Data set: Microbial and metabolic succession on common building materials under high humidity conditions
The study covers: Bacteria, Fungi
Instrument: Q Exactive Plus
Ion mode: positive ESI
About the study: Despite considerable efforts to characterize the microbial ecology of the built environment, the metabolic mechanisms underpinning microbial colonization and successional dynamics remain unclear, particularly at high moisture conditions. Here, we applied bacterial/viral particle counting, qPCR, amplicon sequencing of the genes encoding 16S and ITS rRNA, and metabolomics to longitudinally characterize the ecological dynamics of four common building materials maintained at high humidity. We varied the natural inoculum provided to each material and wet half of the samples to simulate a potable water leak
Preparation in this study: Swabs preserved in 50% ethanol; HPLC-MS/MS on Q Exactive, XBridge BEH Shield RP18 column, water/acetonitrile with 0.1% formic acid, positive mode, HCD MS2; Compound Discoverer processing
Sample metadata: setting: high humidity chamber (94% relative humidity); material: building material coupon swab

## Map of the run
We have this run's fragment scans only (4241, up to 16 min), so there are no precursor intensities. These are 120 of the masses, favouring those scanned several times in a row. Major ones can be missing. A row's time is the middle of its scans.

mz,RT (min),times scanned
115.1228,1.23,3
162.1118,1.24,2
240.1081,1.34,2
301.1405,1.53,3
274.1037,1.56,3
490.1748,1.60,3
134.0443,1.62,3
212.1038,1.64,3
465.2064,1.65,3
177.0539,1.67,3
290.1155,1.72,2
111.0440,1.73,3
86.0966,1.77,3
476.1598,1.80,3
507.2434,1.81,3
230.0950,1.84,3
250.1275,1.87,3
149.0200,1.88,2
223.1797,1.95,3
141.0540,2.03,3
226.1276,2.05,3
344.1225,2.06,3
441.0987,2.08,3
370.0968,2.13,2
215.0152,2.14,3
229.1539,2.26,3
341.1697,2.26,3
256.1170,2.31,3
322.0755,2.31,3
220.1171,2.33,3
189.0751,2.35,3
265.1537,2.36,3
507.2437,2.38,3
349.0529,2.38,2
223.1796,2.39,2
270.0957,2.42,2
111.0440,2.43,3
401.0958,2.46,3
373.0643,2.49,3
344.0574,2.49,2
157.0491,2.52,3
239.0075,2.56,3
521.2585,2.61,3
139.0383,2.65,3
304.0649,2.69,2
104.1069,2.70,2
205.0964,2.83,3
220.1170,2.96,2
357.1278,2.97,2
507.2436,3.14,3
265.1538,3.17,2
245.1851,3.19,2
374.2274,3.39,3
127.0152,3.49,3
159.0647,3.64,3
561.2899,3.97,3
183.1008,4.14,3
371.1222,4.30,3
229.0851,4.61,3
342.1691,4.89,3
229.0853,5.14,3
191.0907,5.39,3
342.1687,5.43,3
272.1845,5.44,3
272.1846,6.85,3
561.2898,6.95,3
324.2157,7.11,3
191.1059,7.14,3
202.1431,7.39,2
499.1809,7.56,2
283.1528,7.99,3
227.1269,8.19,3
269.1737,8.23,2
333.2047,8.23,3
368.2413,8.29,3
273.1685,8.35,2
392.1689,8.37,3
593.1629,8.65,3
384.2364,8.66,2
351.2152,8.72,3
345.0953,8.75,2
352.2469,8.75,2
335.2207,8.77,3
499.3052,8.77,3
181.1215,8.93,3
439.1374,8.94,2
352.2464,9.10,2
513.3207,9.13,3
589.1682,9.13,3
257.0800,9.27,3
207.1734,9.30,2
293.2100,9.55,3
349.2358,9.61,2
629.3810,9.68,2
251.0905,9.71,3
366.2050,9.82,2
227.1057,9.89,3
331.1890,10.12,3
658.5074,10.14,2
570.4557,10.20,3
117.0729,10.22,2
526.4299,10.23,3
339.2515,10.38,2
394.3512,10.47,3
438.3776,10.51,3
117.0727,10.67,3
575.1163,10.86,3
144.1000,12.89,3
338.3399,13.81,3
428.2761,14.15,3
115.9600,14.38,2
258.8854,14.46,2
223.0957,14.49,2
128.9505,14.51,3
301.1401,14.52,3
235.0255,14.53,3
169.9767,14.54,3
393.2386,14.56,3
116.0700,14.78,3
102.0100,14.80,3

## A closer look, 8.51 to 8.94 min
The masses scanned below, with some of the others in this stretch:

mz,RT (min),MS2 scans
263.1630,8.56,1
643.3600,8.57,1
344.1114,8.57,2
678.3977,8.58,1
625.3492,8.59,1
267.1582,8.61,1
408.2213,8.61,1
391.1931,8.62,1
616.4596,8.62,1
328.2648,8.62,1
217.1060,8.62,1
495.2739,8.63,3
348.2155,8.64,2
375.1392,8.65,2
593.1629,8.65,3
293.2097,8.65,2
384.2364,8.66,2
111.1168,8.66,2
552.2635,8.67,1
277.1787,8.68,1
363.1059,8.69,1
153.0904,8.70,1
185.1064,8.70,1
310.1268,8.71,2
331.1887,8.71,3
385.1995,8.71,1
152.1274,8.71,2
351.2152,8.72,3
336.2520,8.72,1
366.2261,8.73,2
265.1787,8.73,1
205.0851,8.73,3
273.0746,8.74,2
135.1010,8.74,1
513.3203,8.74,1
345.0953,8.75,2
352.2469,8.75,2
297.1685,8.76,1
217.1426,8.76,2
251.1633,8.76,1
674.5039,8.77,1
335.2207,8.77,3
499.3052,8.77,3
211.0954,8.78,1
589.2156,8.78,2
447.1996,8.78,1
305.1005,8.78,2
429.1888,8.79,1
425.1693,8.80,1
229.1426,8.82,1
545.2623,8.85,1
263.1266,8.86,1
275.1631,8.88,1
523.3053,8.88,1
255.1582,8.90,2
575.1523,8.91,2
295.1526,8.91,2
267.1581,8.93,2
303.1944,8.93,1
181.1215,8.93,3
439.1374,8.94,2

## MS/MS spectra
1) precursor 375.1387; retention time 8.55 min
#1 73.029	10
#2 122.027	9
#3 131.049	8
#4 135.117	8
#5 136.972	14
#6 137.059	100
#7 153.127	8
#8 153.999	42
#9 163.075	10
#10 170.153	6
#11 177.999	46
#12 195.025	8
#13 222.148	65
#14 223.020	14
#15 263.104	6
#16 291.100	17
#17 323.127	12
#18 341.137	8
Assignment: Ranked ion formulas (unconfirmed): C15H23N2O9+ 0.66. If right, neutral C15H22N2O9, [M+H]+. Under C15H23N2O9+: assigned ions: 223.020 C5H7N2O8+, 222.148 C13H20NO2+, 195.025 C4H7N2O7+, 177.999 C4H4NO7+, 170.153 C10H20NO+, 163.075 C10H11O2+, 153.999 C2H4NO7+, 153.127 C10H17O+, 137.059 C8H9O2+, 135.117 C10H15+, 131.049 C9H7O+, 73.029 C3H5O2+. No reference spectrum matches.

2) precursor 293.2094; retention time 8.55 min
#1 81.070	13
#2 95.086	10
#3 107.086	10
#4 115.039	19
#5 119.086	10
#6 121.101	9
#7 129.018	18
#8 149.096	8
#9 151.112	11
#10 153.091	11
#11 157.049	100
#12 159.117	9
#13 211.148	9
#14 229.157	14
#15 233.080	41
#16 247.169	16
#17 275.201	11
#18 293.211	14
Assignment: Ion formula probably C18H29O3+. This scan alone may not settle the call. Much of the strong signal is not assigned to this ion.

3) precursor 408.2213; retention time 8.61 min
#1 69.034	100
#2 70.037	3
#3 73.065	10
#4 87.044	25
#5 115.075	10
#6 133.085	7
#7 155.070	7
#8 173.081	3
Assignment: Ion formula probably C18H34NO9+. This scan alone may not settle the call.
Peaks:
- 69.034 C4H5O+
- 73.065 C4H9O+
- 87.044 C4H7O2+
- 115.075 C6H11O2+
- 133.085 C6H13O3+
- 155.070 C8H11O3+

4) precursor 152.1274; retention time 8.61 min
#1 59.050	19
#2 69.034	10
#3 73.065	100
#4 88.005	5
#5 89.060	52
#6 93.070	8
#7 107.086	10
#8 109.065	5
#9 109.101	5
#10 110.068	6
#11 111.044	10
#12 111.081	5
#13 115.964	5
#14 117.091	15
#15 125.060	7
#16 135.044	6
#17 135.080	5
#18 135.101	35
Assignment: Tentatively 2-(2-Ethoxyethoxy)ethanol, CCOCCOCCO or a related isomer (C6H14O3, [M+NH4]+).
Peaks:
- 59.050 C3H7O+
- 69.034 C4H5O+
- 73.065 C4H9O+
- 89.060 C4H9O2+
- 117.091 C6H13O2+ (H2O + NH3 lost)
- 135.101 C6H15O3+ (NH3 lost)
Possible structures for C6H14O3 [M+NH4]+ (probability):
- 2-(2-Ethoxyethoxy)ethanol, CCOCCOCCO, p=49%
- none of these, p=51%

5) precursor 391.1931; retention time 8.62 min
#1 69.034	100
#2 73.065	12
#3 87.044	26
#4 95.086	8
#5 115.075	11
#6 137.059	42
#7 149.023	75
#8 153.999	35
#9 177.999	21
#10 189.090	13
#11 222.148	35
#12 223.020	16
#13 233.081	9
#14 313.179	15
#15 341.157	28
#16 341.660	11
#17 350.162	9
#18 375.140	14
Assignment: By mass alone: 115.075 C6H11O2+, 95.086 C7H11+, 87.044 C4H7O2+, 73.065 C4H9O+, 69.034 C4H5O+. No confident formula. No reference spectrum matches.

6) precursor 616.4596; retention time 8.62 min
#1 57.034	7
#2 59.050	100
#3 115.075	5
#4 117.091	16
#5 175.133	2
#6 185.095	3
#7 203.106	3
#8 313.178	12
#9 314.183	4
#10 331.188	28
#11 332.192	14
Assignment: Likely PPG (10), CC(O)COC(C)COC(C)COC(C)COC(C)COC(C)COC(C)COC(C)COC(C)COC(C)CO (C30H62O11, [M+NH4]+). Class: Organooxygen compounds.
Peaks:
- 57.034 C3H5O+
- 59.050 C3H7O+
- 115.075 C6H11O2+
- 117.091 C6H13O2+
Possible structures for C30H62O11 [M+NH4]+ (probability):
- PPG (10), CC(O)COC(C)COC(C)COC(C)COC(C)COC(C)COC(C)COC(C)COC(C)COC(C)CO, p=85%
- none of these, p=15%

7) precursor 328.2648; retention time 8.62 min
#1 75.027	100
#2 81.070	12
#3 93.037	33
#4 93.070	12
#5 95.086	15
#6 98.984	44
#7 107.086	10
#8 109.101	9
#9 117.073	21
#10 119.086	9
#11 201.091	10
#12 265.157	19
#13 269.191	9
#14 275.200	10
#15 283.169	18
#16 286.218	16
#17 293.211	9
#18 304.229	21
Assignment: Mass differences fit C3H6 to 286.218. By mass alone: 119.086 C9H11+, 109.101 C8H13+, 107.086 C8H11+, 95.086 C7H11+, 93.070 C7H9+, 81.070 C6H9+. No confident formula. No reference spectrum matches.

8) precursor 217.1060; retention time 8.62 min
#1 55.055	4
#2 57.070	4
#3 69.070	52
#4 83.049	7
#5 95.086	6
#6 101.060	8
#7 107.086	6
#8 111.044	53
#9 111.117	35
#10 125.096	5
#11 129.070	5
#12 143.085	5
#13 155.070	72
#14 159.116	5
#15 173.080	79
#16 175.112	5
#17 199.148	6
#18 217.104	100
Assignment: Ranked ion formulas (unconfirmed): C10H17O5+ 0.83. If right, neutral C10H16O5, [M+H]+. Under C10H17O5+: fragments: 173.080 C8H13O4+, 155.070 C8H11O3+, 125.096 C8H13O+, 111.117 C8H15+, 111.044 C6H7O2+, 107.086 C8H11+, 101.060 C5H9O2+, 95.086 C7H11+, 83.049 C5H7O+, 69.070 C5H9+, 57.070 C4H9+, 55.055 C4H7+. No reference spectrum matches.

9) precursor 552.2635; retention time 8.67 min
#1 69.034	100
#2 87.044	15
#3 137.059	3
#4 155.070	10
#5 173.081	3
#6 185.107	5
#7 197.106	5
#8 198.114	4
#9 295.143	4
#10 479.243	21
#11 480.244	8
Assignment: Likely CC(O)CC(=O)OC(C)CC(=O)OC(C)CC(=O)OC(C)CC(=O)OC(C)CC(=O)OC(C)CC(=O)O (C24H38O13, [M+NH4]+).
Peaks:
- 69.034 C4H5O+
- 87.044 C4H7O2+
- 155.070 C8H11O3+
Possible structures for C24H38O13 [M+NH4]+ (probability):
- CC(O)CC(=O)OC(C)CC(=O)OC(C)CC(=O)OC(C)CC(=O)OC(C)CC(=O)OC(C)CC(=O)O, p=75%
- none of these, p=25%

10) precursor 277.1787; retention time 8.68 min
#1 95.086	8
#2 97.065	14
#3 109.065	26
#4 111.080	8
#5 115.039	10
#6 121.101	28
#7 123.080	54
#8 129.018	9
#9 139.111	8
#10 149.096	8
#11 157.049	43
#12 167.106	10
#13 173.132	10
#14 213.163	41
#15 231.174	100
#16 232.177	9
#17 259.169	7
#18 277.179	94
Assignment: [M+H]+ of C17H24O3; best candidate, uncertain: 13-Keto-8(14)-Podocarpen-18-oic acid, CC1(C(=O)O)CCCC2(C)C3CCC(=O)C=C3CCC12.
Peaks:
- 95.086 C7H11+ (C10H14O3 lost)
- 97.065 C6H9O+ (C11H16O2 lost)
- 109.065 C7H9O+ (C10H16O2 lost)
- 111.080 C7H11O+ (C10H14O2 lost)
- 115.039 C5H7O3+ (C12H18 lost)
- 121.101 C9H13+ (C8H12O3 lost)
- 123.080 C8H11O+ (C9H14O2 lost)
- 139.111 C9H15O+ (C8H10O2 lost)
- 149.096 C10H13O+ (C7H12O2 lost)
- 167.106 C10H15O2+ (C7H10O lost)
- 173.132 C13H17+ (C4H8O3 lost)
- 213.163 C16H21+ (CH2O2 + H2O lost)
- 231.174 C16H23O+ (CH2O2 lost)
- 259.169 C17H23O2+ (H2O lost)
- 277.179 C17H25O3+ (precursor)
Possible structures for C17H24O3 [M+H]+ (probability):
- 13-Keto-8(14)-Podocarpen-18-oic acid, CC1(C(=O)O)CCCC2(C)C3CCC(=O)C=C3CCC12, p=60%
- CC1(C(=O)O)CCC2C(CCC3=CC(=O)CCC32C)C1, p=4%
- CC(C)=C1CC(C)(C(=O)O)C23CCCC12CC(=O)CC3, p=3%
- none of these, p=33%

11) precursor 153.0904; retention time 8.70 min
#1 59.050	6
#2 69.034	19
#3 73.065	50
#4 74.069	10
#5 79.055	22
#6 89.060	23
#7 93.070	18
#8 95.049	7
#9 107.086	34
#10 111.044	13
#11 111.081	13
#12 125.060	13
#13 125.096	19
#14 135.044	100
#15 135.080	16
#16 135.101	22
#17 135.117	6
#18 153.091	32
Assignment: Ion formula C9H13O2+; adduct and structure open. Possibly formed in the source.
Peaks:
- 59.050 C3H7O+ (C6H6O lost)
- 69.034 C4H5O+ (C5H8O lost)
- 73.065 C4H9O+ (C5H4O lost)
- 79.055 C6H7+ (C3H6O2 lost)
- 93.070 C7H9+ (C2H4O2 lost)
- 95.049 C6H7O+ (C3H6O lost)
- 107.086 C8H11+ (CH2O2 lost)
- 111.044 C6H7O2+ (C3H6 lost)
- 111.081 C7H11O+ (C2H2O lost)
- 125.060 C7H9O2+ (C2H4 lost)
- 125.096 C8H13O+ (CO lost)
- 135.080 C9H11O+ (H2O lost)
- 153.091 C9H13O2+ (precursor)

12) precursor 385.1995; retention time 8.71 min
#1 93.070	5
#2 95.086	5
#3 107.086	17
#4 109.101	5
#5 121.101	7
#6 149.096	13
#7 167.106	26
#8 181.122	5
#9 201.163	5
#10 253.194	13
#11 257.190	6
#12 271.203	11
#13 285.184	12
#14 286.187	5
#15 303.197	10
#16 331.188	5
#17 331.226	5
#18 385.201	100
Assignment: Ion formula probably C23H29O5+.
Peaks:
- 93.070 C7H9+
- 95.086 C7H11+
- 107.086 C8H11+
- 109.101 C8H13+
- 121.101 C9H13+
- 149.096 C10H13O+
- 167.106 C10H15O2+
- 181.122 C11H17O2+
- 201.163 C15H21+ (C8H8O5 lost)
- 253.194 C19H25+ (C4H4O5 lost)
- 257.190 C18H25O+ (C5H4O4 lost)
- 285.184 C19H25O2+ (C4H4O3 lost)
- 385.201 C23H29O5+ (precursor)

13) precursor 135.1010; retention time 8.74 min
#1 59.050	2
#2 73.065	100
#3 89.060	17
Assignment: Likely 2-(2-Ethoxyethoxy)ethanol, CCOCCOCCO (C6H14O3, [M+H]+).
Peaks:
- 73.065 C4H9O+ (C2H6O2 lost)
- 89.060 C4H9O2+ (C2H6O lost)
Possible structures for C6H14O3 [M+H]+ (probability):
- 2-(2-Ethoxyethoxy)ethanol, CCOCCOCCO, p=80%
- none of these, p=20%

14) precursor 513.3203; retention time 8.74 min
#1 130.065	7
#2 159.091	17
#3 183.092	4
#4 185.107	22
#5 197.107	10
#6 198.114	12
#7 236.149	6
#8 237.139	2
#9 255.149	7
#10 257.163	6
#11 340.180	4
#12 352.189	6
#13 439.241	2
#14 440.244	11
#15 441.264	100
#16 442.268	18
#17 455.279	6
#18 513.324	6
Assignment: By mass alone: 159.091 C10H11N2+, 130.065 C9H8N+. Commonly read as 159.091 (tryptophan immonium), though other structures fit. No confident formula. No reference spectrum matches.

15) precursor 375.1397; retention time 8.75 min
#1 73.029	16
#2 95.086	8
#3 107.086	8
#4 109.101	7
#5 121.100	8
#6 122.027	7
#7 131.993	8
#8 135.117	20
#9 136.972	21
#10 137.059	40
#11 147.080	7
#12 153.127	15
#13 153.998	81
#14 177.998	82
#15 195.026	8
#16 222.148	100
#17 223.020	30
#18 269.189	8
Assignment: By mass alone: 153.127 C10H17O+, 135.117 C10H15+, 109.101 C8H13+, 107.086 C8H11+, 95.086 C7H11+, 73.029 C3H5O2+. Ranked ion formulas (unconfirmed): C16H27N2O4S2+ 0.39. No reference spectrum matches.

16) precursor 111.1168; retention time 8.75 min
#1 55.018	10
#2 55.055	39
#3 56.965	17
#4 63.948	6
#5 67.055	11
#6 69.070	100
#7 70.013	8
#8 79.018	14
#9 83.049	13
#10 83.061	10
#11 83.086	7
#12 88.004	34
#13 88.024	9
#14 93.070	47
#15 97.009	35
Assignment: Ion formula C8H15+; adduct and structure open.

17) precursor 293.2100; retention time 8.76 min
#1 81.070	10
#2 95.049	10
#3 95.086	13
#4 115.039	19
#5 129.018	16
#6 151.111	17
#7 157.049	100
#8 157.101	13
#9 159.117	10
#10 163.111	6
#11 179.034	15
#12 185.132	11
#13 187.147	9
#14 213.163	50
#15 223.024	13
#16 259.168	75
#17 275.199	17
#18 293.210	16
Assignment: Ion formula probably C18H29O3+.
Peaks:
- 81.070 C6H9+
- 95.049 C6H7O+ (C12H22O2 lost)
- 95.086 C7H11+ (C11H18O3 lost)
- 115.039 C5H7O3+ (C13H22 lost)
- 151.111 C10H15O+ (C8H14O2 lost)
- 157.101 C12H13+
- 159.117 C12H15+ (C6H14O3 lost)
- 163.111 C11H15O+ (C7H14O2 lost)
- 187.147 C14H19+ (C4H10O3 lost)
- 213.163 C16H21+
- 259.168 C17H23O2+
- 275.199 C18H27O2+ (H2O lost)
- 293.210 C18H29O3+ (precursor)

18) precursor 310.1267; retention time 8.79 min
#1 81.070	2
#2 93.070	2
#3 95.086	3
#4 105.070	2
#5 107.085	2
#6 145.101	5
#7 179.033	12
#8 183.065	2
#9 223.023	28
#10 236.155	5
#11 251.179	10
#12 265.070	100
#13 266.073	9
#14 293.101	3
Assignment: Likely formula C15H16O6 ([M+NH4]+, ion C15H20NO6+).
Peaks:
- 145.101 C11H13+ (C4H7NO6 lost)
- 179.033 C9H7O4+ (C6H13NO2 lost)
- 223.023 C10H7O6+ (C5H13N lost)
- 265.070 C13H13O6+ (C2H7N lost)

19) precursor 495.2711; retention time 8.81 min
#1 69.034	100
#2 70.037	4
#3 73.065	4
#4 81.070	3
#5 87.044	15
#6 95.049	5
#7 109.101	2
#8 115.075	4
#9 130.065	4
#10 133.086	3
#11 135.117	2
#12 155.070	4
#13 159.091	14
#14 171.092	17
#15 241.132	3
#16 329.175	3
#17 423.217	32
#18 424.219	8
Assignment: By mass alone: 171.092 C11H11N2+, 159.091 C10H11N2+, 87.044 C4H7O2+, 69.034 C4H5O+. No confident formula. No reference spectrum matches.

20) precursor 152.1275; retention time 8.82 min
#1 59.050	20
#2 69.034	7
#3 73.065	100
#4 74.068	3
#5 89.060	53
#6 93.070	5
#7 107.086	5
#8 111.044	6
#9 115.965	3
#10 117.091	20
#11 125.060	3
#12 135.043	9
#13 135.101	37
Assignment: Likely 2-(2-Ethoxyethoxy)ethanol, CCOCCOCCO (C6H14O3, [M+NH4]+).
Peaks:
- 59.050 C3H7O+
- 69.034 C4H5O+
- 73.065 C4H9O+
- 89.060 C4H9O2+
- 117.091 C6H13O2+ (H2O + NH3 lost)
- 135.101 C6H15O3+ (NH3 lost)
Possible structures for C6H14O3 [M+NH4]+ (probability):
- 2-(2-Ethoxyethoxy)ethanol, CCOCCOCCO, p=77%
- none of these, p=23%

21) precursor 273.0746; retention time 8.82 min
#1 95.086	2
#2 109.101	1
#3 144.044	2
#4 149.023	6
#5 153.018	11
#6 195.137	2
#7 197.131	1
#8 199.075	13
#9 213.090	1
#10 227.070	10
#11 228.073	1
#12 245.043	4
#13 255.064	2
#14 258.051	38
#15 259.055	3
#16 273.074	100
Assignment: Likely formula C15H12O5 ([M+H]+, ion C15H13O5+).
Peaks:
- 149.023 C8H5O3+ (C7H8O2 lost)
- 153.018 C7H5O4+ (C8H8O lost)
- 199.075 C13H11O2+ (C2H2O3 lost)
- 227.070 C14H11O3+ (CH2O2 lost)
- 245.043 C13H9O5+ (C2H4 lost)
- 255.064 C15H11O4+ (H2O lost)
- 258.051 C14H10O5+•
- 273.074 C15H13O5+ (precursor)

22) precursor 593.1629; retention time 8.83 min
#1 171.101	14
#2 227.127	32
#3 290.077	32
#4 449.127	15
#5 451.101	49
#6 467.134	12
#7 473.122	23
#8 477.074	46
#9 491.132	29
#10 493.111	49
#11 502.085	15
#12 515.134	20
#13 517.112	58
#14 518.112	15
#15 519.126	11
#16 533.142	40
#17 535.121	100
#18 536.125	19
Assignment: Likely formula C31H28O12 ([M+H]+, ion C31H29O12+). Class: Naphthopyrans.
Peaks:
- 171.101 C9H15O3+
- 227.127 C12H19O4+
- 290.077 C15H14O6+•
- 451.101 C24H19O9+ (C7H10O3 lost)
- 467.134 C25H23O9+ (C6H6O3 lost)
- 473.122 C27H21O8+ (C4H8O4 lost)
- 491.132 C27H23O9+ (C4H6O3 lost)
- 493.111 C26H21O10+ (C5H8O2 lost)
- 515.134 C29H23O9+ (C2H6O3 lost)
- 517.112 C28H21O10+ (C3H8O2 lost)
- 519.126 C28H23O10+ (C3H6O2 lost)
- 533.142 C29H25O10+ (C2H4O2 lost)
- 535.121 C28H23O11+ (C3H6O lost)
Possible structures for C31H28O12 [M+H]+ (probability):
- aurasperone C, COc1cc(OC)c2c(O)c3c(c(-c4c(O)cc5cc6c(c(O)c5c4OC)C(=O)CC(C)(O)O6)c2c1)OC(C)(O)CC3=O, p=43%
- none of these, p=57%

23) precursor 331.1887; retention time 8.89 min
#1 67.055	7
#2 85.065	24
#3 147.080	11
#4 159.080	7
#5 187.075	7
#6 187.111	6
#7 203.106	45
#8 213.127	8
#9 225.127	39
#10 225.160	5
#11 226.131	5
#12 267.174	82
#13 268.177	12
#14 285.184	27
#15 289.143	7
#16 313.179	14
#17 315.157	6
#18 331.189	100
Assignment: Ion formula C20H27O4+; adduct and structure open.
Peaks:
- 67.055 C5H7+
- 85.065 C5H9O+
- 147.080 C10H11O+ (C10H16O3 lost)
- 159.080 C11H11O+ (C9H16O3 lost)
- 187.075 C12H11O2+ (C8H16O2 lost)
- 187.111 C13H15O+ (C7H12O3 lost)
- 203.106 C13H15O2+ (C7H12O2 lost)
- 213.127 C15H17O+ (C5H10O3 lost)
- 225.127 C16H17O+ (C4H10O3 lost)
- 267.174 C19H23O+ (CH2O2 + H2O lost)
- 285.184 C19H25O2+ (CH2O2 lost)
- 289.143 C17H21O4+ (C3H6 lost)
- 313.179 C20H25O3+ (H2O lost)
- 331.189 C20H27O4+ (precursor)

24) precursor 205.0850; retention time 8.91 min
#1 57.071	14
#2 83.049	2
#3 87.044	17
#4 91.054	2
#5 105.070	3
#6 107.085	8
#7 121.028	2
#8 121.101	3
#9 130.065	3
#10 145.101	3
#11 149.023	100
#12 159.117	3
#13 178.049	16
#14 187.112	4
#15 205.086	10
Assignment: Ion formula C12H13O3+; adduct and structure open.
Peaks:
- 57.071 C4H9+ (C8H4O3 lost)
- 87.044 C4H7O2+ (C8H6O lost)
- 107.085 C8H11+ (C4H2O3 lost)
- 149.023 C8H5O3+ (C4H8 lost)
- 205.086 C12H13O3+ (precursor)

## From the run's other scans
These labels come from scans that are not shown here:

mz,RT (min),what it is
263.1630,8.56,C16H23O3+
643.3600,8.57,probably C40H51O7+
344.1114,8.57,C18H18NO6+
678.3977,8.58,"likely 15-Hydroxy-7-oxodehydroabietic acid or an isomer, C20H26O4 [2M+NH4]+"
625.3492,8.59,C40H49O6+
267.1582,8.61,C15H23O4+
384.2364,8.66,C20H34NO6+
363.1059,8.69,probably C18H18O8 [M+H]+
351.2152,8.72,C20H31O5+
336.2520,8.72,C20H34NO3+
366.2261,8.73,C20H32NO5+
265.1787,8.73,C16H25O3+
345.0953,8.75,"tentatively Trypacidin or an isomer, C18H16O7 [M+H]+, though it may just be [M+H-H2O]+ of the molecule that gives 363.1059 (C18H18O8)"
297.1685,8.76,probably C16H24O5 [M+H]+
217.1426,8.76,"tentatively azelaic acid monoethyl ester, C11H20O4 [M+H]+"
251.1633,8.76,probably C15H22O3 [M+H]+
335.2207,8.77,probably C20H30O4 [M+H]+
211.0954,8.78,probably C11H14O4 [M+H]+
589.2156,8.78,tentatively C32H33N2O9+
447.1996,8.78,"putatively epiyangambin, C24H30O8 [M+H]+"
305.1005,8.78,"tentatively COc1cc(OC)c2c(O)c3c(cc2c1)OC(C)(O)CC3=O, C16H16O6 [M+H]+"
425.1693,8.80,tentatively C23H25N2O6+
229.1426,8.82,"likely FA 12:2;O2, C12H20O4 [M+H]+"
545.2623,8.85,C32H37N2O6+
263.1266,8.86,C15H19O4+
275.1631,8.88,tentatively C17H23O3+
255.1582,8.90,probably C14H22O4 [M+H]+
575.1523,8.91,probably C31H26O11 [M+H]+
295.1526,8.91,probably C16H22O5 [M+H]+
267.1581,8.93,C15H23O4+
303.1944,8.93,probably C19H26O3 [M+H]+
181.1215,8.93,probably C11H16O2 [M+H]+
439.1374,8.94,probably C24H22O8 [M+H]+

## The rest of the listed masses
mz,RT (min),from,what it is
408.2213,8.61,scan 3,tentatively C18H34NO9+
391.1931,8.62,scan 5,not assigned
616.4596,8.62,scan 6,"likely PPG (10), C30H62O11 [M+NH4]+, usually a lab contaminant"
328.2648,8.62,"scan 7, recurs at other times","not assigned (perhaps background, or a peak's tail)"
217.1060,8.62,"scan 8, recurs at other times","not assigned (perhaps background, or a peak's tail)"
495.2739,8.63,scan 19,not assigned
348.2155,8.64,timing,probably [M+NH4]+ of the molecule that gives 678.3977 (likely 15-Hydroxy-7-oxodehydroabietic acid or an isomer)
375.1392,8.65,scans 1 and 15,not assigned
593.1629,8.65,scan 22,probably C31H28O12 [M+H]+
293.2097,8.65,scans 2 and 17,tentatively C18H29O3+ (the spectrum may be mixed)
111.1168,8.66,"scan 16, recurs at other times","probably C8H15+ (perhaps background, or a peak's tail)"
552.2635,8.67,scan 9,"likely CC(O)CC(=O)OC(C)CC(=O)OC(C)CC(=O)OC(C)CC(=O)OC(C)CC(=O)OC(C)CC(=O)O, C24H38O13 [M+NH4]+, usually a lab contaminant"
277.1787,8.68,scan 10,"tentatively 13-Keto-8(14)-Podocarpen-18-oic acid, C17H24O3 [M+H]+"
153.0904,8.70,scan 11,C9H13O2+
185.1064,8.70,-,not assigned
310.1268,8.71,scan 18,probably C15H16O6 [M+NH4]+
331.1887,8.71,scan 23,C20H27O4+
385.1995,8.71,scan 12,tentatively C23H29O5+
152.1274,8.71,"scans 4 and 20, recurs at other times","likely 2-(2-Ethoxyethoxy)ethanol, C6H14O3 [M+NH4]+, usually a lab contaminant (perhaps background, or a peak's tail)"
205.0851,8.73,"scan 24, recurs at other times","C12H13O3+ (perhaps background, or a peak's tail)"
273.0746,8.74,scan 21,probably C15H12O5 [M+H]+
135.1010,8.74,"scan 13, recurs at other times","likely 2-(2-Ethoxyethoxy)ethanol, C6H14O3 [M+H]+, usually a lab contaminant (perhaps background, or a peak's tail)"
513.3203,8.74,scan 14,not assigned
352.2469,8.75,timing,probably [M+NH4]+ of the molecule that gives 335.2207 (C20H30O4)
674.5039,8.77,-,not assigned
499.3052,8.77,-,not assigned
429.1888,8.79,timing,probably [M+H-H2O]+ of the molecule that gives 447.1996 (putatively epiyangambin)
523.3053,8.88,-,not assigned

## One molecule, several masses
- At 8.58 min, 2 masses probably come from one molecule, likely 15-Hydroxy-7-oxodehydroabietic acid or an isomer (C20H26O4): 678.3977 [2M+NH4]+ and 348.2155 [M+NH4]+.
- At 8.77 min, 2 masses probably come from one molecule, C20H30O4: 335.2207 [M+H]+ and 352.2469 [M+NH4]+.
- At 8.78 min, 2 masses probably come from one molecule, putatively epiyangambin (C24H30O8): 447.1996 [M+H]+ and 429.1888 [M+H-H2O]+.